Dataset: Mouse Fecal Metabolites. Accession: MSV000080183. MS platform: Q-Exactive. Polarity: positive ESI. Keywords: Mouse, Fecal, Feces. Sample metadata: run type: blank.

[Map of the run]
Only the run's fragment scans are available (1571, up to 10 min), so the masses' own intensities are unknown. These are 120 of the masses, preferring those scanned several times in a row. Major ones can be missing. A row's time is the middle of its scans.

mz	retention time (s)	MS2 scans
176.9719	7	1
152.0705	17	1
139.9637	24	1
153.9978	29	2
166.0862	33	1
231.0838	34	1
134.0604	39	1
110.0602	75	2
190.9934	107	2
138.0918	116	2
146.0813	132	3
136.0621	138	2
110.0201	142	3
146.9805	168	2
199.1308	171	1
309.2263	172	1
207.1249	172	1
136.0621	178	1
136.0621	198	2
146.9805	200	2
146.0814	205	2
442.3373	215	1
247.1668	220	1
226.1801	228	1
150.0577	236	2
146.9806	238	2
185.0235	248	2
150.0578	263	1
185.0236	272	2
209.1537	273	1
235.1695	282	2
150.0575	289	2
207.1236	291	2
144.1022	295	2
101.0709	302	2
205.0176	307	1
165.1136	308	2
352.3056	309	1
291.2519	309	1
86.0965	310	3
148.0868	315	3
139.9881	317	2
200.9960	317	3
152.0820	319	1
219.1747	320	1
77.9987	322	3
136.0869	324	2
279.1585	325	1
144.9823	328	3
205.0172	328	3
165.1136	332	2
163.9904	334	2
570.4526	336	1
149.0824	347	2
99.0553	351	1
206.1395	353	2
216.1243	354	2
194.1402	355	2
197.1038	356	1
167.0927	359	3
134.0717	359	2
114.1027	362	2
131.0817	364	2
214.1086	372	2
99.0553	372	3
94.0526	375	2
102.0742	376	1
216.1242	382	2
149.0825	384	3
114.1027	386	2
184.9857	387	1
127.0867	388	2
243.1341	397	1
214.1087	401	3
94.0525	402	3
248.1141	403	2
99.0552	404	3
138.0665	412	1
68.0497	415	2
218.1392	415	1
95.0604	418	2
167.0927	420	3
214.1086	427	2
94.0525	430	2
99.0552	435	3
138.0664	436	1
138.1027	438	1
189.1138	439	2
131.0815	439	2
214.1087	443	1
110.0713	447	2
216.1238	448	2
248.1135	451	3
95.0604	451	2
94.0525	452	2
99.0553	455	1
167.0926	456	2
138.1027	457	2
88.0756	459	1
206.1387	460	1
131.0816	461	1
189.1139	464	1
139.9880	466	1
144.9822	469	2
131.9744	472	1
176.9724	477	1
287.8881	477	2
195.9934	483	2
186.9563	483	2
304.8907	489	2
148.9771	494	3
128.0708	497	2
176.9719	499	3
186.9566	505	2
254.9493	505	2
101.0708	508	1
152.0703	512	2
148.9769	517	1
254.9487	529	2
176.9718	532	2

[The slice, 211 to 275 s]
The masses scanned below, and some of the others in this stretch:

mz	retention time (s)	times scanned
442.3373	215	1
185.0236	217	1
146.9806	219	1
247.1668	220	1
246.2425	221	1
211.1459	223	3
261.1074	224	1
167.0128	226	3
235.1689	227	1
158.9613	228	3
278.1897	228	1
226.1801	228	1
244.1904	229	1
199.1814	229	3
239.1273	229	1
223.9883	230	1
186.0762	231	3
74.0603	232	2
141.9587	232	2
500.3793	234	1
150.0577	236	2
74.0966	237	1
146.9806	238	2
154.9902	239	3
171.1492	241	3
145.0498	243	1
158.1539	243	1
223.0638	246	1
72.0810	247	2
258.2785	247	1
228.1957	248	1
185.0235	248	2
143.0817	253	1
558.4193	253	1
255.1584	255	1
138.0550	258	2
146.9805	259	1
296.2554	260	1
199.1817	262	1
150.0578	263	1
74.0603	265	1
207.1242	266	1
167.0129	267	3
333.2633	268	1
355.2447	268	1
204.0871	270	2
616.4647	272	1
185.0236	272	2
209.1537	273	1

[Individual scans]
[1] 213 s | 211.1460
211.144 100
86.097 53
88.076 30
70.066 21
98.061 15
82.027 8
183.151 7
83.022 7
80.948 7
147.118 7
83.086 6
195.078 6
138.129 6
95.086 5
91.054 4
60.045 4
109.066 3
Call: [M+H]+ of C11H18N2O2; a weak lead is Cyclo(proline-leucine), CC(C)CC1NC(=O)C2CCCN2C1=O or something close to it. Estimated probability 0.63. Likely class: Carboxylic acids and derivatives.
Fragment ions: 211.144 C11H19N2O2+ (precursor) | 138.129 C9H16N+ | 109.066 C7H9O+ | 98.061 C5H8NO+ | 95.086 C7H11+ | 91.054 C7H7+ | 88.076 C4H10NO+ | 86.097 C5H12N+ | 83.086 C6H11+ | 70.066 C4H8N+ | 60.045 C2H6NO+

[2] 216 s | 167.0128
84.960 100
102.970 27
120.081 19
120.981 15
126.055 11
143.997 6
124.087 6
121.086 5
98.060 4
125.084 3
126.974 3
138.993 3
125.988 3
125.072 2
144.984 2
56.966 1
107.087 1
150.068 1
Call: Probably not a sample metabolite as such: calcium adduct ion, CaC5H7N2O2+. A better scan would help confirm this. Estimated probability 0.84.

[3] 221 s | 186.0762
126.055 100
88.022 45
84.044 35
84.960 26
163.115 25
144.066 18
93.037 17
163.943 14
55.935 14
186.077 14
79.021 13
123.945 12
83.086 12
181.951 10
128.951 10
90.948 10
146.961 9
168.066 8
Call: Best ion formula, uncertain: C8H12NO4+.

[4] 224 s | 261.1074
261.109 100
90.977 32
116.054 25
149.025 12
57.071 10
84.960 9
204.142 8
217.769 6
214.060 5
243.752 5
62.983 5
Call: Best ion formula, uncertain: C13H18NaO4+. A better scan would help confirm this.

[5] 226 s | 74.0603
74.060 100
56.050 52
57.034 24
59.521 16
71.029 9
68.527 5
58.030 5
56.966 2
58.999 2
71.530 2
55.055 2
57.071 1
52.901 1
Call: Ion C3H8NO+, likely [M+H]+ of C3H7NO; structure open. Estimated probability 0.99.
Ranked candidates for C3H7NO [M+H]+: Aminoacetone, CC(=O)CN, p=27% | Propanamide, CCC(N)=O, p=4% | 3-Aminopropanal, NCCC=O, p=3% | not listed, p=66%
Fragment ions: 74.060 C3H8NO+ (precursor) | 58.030 C2H4NO+ | 57.034 C3H5O+ | 56.050 C3H6N+

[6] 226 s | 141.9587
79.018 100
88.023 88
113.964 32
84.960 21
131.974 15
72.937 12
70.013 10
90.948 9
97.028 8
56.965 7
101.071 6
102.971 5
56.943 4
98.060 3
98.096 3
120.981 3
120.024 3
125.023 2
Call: Likely inorganic or metal-containing ion. Estimated probability 0.80.

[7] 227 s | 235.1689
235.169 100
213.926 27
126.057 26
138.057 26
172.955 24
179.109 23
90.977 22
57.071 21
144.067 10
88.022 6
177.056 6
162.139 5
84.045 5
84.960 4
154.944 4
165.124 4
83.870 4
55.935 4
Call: Best ion formula, uncertain: C15H23O2+. Much of the strong signal is not assigned to this ion.

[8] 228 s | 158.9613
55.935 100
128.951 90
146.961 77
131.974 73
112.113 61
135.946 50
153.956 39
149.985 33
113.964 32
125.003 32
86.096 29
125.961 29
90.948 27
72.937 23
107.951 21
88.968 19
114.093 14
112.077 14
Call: Likely salt cluster ion. Estimated probability 0.80.

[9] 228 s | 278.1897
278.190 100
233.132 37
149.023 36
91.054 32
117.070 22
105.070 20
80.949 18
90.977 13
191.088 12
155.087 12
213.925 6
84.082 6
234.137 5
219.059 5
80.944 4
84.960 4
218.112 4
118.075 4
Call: The ion is C20H24N+. A better scan would help confirm this.

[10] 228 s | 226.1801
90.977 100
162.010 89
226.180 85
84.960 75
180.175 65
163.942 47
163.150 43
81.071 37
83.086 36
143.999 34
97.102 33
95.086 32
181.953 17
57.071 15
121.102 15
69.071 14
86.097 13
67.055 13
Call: The ion is C13H24NO2+. A better scan would help confirm this. Much of the strong signal is not assigned to this ion.

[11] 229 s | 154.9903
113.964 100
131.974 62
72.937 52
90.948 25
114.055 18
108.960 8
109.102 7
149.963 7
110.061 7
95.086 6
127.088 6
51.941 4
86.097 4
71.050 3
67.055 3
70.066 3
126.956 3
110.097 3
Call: Likely inorganic or metal-containing ion. Estimated probability 0.80.

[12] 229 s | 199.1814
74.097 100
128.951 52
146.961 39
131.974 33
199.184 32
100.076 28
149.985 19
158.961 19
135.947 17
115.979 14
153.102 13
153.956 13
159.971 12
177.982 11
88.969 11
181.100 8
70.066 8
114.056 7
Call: Ion C11H23N2O+, likely [M+H]+ of C11H22N2O; structure open. Much of the strong signal is not assigned to this ion.

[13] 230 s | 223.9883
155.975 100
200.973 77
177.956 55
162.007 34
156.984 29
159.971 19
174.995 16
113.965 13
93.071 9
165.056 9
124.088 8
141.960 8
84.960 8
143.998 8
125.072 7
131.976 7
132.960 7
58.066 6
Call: Likely inorganic or metal-containing ion. Estimated probability 0.80.

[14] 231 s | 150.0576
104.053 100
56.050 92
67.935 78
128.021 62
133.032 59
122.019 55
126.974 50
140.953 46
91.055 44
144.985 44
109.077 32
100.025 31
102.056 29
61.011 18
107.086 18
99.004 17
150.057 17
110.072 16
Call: Mass differences fit NH3 to 133.032, CH2O2 to 104.053. By mass alone: 102.056 C4H8NO2+, 91.055 C7H7+, 56.050 C3H6N+. Possible markers: 91.055 (benzyl or tropylium). No confident formula. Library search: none.

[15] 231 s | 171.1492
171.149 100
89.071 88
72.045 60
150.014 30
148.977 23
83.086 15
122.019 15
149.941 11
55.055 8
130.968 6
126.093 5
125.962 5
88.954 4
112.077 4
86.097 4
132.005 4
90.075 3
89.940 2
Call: Tentatively 3-Cyclohexyl-1,1-dimethylurea, CN(C)C(=O)NC1CCCCC1 (C9H18N2O, [M+H]+). Estimated probability 0.62.
Ranked candidates for C9H18N2O [M+H]+: 3-Cyclohexyl-1,1-dimethylurea, CN(C)C(=O)NC1CCCCC1, p=62% | not listed, p=38%
Fragment ions: 171.149 C9H19N2O+ (precursor) | 126.093 C7H12NO+ | 112.077 C6H10NO+ | 89.071 C3H9N2O+ | 86.097 C5H12N+ | 83.086 C6H11+ | 72.045 C3H6NO+ | 55.055 C4H7+

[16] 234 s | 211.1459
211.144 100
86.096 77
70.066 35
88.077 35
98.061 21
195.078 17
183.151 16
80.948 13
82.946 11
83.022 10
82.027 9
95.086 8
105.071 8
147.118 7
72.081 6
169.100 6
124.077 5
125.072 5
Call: [M+H]+ of C11H18N2O2; a weak lead is Cyclo(proline-leucine), CC(C)CC1NC(=O)C2CCCN2C1=O or something close to it. Estimated probability 0.63. Likely class: Carboxylic acids and derivatives.
Fragment ions: 211.144 C11H19N2O2+ (precursor) | 183.151 C10H19N2O+ | 125.072 C6H9N2O+ | 124.077 C7H10NO+ | 105.071 C8H9+ | 98.061 C5H8NO+ | 95.086 C7H11+ | 88.077 C4H10NO+ | 86.096 C5H12N+ | 72.081 C4H10N+ | 70.066 C4H8N+

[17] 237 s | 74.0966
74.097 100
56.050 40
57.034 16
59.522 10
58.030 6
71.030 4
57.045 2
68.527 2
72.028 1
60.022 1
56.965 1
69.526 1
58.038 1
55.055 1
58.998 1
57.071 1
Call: Best ion formula, uncertain: C4H12N+. A better scan would help confirm this.

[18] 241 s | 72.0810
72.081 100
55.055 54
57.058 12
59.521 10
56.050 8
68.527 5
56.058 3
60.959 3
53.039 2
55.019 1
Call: Ion C4H10N+, likely [M+H]+ of C4H9N; structure open. Estimated probability 0.89.
Ranked candidates for C4H9N [M+H]+: Pyrrolidine, C1CCNC1, p=27% | cyclopropyl(methanidyl)azanium, [CH2-][NH2+]C1CC1, p=6% | methanidyl(prop-2-enyl)azanium, C=CC[NH2+][CH2-], p=5% | 1-methanidylazetidin-1-ium, [CH2-][NH+]1CCC1, p=5% | N-methylprop-1-en-2-amine, C=C(C)NC, p=4% | not listed, p=53%
Fragment ions: 72.081 C4H10N+ (precursor) | 56.050 C3H6N+ | 55.055 C4H7+

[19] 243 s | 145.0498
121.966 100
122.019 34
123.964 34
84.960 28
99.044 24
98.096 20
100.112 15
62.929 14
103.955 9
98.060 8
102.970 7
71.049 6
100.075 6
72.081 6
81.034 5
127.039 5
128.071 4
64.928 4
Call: The ion is C6H9O4+. Much of the strong signal is not assigned to this ion.

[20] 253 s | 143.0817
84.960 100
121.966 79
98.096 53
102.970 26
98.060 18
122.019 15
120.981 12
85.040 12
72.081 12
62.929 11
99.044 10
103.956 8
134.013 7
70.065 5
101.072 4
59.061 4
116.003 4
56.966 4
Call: Best ion formula, uncertain: C6H11N2O2+. Much of the strong signal is not assigned to this ion.

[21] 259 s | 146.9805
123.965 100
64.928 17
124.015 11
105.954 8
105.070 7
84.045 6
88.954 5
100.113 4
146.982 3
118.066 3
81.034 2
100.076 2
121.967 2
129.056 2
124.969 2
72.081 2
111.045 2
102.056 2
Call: Likely inorganic or metal-containing ion. A better scan would help confirm this. Estimated probability 0.77.

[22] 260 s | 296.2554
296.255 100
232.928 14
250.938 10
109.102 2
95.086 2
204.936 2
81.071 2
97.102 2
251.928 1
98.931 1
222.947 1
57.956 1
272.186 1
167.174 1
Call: By mass alone: 95.086 C7H11+, 81.071 C6H9+. No confident formula. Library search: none.

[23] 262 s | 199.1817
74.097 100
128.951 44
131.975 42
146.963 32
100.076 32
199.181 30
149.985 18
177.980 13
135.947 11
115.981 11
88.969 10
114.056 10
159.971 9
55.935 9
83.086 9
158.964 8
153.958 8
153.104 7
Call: Ion C11H23N2O+, likely [M+H]+ of C11H22N2O; structure open. Much of the strong signal is not assigned to this ion.

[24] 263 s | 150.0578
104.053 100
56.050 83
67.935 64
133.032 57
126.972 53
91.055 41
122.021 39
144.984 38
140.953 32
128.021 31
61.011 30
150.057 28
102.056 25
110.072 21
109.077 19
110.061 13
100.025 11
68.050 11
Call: The ion is C5H12NO2S+. A better scan would help confirm this.

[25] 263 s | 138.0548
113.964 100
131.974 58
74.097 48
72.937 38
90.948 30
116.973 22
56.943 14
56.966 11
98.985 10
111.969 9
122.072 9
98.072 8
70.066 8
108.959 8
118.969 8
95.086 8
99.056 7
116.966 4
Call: Best ion formula, uncertain: C7H8NO2+. Possibly formed in the source. Much of the strong signal is not assigned to this ion.

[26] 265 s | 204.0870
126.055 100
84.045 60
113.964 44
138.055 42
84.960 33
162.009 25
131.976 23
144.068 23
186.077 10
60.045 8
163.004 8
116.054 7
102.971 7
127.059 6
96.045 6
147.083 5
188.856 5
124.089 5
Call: [M+H-H2O]+ of C8H15NO6; a weak lead is N-acetylglucosamine, CC(=O)NC1C(O)OC(CO)C(O)C1O or something close to it. Estimated probability 0.58. Likely class: Organooxygen compounds.
Ranked candidates: N-acetylglucosamine, CC(=O)NC1C(O)OC(CO)C(O)C1O as [M+H-H2O]+, p=36% | N-Acetyl-D-Mannosamine, CC(=O)NC(C=O)C(O)C(O)C(O)CO as [M+H-H2O]+, p=4% | CC1=NC2C(O1)OC(CO)C(O)C2O as [M+H]+, p=3% | not listed, p=57%
Fragment ions: 186.077 C8H12NO4+ | 138.055 C7H8NO2+ | 126.055 C6H8NO2+ | 96.045 C5H6NO+ | 84.045 C4H6NO+ | 60.045 C2H6NO+

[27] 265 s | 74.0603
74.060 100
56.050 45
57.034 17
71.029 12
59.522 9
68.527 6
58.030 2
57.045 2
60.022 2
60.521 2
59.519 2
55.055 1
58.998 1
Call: Ion C3H8NO+, likely [M+H]+ of C3H7NO; structure open. Estimated probability 0.93.
Ranked candidates for C3H7NO [M+H]+: Aminoacetone, CC(=O)CN, p=42% | Acetone oxime, CC(C)=NO, p=6% | N-Methylacetamide, CNC(C)=O, p=3% | 3-Aminopropanal, NCCC=O, p=3% | not listed, p=46%
Fragment ions: 74.060 C3H8NO+ (precursor) | 58.030 C2H4NO+ | 57.034 C3H5O+ | 56.050 C3H6N+

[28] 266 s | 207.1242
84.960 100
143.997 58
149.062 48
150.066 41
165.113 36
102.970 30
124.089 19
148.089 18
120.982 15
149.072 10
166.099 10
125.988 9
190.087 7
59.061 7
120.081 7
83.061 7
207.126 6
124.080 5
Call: The ion is C10H15N4O+. Much of the strong signal is not assigned to this ion.

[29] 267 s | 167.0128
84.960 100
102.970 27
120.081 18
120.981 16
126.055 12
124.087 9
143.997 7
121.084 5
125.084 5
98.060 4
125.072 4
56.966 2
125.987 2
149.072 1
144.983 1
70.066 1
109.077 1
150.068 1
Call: Probably not a sample metabolite as such: calcium adduct ion, CaC5H7N2O2+. A better scan would help confirm this. Estimated probability 0.84.

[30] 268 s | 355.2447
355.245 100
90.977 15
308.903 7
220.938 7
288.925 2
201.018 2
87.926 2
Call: The ion is C18H36NaO5+. Another ion of the same compound would help confirm this.

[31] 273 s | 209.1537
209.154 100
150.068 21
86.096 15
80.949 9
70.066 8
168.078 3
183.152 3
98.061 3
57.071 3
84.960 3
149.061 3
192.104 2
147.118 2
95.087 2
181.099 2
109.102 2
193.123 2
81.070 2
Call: By mass alone: 109.102 C8H13+, 95.087 C7H11+, 86.096 C5H12N+, 81.070 C6H9+, 57.071 C4H9+. Possible markers: 86.096 (leucine or isoleucine immonium). No confident formula. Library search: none.

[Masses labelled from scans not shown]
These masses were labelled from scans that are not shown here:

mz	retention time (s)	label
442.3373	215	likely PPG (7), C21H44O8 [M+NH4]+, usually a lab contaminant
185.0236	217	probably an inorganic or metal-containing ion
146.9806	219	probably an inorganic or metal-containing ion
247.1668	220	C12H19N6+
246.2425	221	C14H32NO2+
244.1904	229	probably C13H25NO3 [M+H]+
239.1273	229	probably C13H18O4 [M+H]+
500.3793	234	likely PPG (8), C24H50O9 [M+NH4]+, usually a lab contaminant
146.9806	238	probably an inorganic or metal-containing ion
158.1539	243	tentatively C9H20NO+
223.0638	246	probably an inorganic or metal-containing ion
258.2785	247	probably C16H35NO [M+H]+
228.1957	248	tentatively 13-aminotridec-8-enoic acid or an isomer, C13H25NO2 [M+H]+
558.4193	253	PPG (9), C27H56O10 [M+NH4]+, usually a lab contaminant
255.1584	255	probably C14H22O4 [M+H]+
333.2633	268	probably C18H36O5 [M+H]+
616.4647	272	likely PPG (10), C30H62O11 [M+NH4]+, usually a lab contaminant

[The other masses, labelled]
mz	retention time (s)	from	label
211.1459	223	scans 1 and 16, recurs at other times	tentatively Cyclo(proline-leucine) or an isomer, C11H18N2O2 [M+H]+ (perhaps background, or a peak's tail)
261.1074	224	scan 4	tentatively C13H18NaO4+
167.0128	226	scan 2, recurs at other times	probably a calcium adduct ion (perhaps background, or a peak's tail)
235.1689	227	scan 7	tentatively C15H23O2+ (the spectrum may be mixed)
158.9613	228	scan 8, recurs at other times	probably a salt cluster ion (perhaps background, or a peak's tail)
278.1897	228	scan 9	probably C20H24N+
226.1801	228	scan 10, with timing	probably [M+H-H2O]+ of the molecule that gives 244.1904 (C13H25NO3)
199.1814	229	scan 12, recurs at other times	probably C11H22N2O [M+H]+ (the spectrum may be mixed) (perhaps background, or a peak's tail)
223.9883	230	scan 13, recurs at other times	probably an inorganic or metal-containing ion (perhaps background, or a peak's tail)
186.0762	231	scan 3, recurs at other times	tentatively C8H12NO4+ (perhaps background, or a peak's tail)
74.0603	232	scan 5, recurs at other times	probably C3H7NO [M+H]+ (perhaps background, or a peak's tail)
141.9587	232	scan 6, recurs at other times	probably an inorganic or metal-containing ion (perhaps background, or a peak's tail)
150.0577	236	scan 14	unknown
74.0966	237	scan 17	tentatively C4H12N+
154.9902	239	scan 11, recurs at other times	probably an inorganic or metal-containing ion (perhaps background, or a peak's tail)
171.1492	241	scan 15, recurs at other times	tentatively 3-Cyclohexyl-1,1-dimethylurea, C9H18N2O [M+H]+ (perhaps background, or a peak's tail)
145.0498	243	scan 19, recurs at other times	probably C6H9O4+ (the spectrum may be mixed) (perhaps background, or a peak's tail)
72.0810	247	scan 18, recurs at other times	probably C4H9N [M+H]+ (perhaps background, or a peak's tail)
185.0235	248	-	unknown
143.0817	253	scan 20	tentatively C6H11N2O2+ (the spectrum may be mixed)
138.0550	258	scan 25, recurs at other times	tentatively C7H8NO2+ (the spectrum may be mixed) (perhaps background, or a peak's tail)
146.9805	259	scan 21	probably an inorganic or metal-containing ion
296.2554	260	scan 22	unknown
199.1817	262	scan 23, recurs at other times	probably C11H22N2O [M+H]+ (the spectrum may be mixed) (perhaps background, or a peak's tail)
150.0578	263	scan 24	probably C5H12NO2S+
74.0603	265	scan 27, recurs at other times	probably C3H7NO [M+H]+ (perhaps background, or a peak's tail)
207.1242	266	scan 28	probably C10H15N4O+ (the spectrum may be mixed)
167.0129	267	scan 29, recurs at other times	probably a calcium adduct ion (perhaps background, or a peak's tail)
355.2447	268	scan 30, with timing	probably [M+Na]+ of the molecule that gives 333.2633 (C18H36O5)
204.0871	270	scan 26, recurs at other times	tentatively N-acetylglucosamine or an isomer, C8H15NO6 [M+H-H2O]+ (perhaps background, or a peak's tail)
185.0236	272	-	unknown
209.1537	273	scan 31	unknown

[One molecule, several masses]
- At 229 s, 2 masses probably come from one molecule, C13H25NO3: 244.1904 [M+H]+ and 226.1801 [M+H-H2O]+.
- At 268 s, 2 masses probably come from one molecule, C18H36O5: 333.2633 [M+H]+ and 355.2447 [M+Na]+.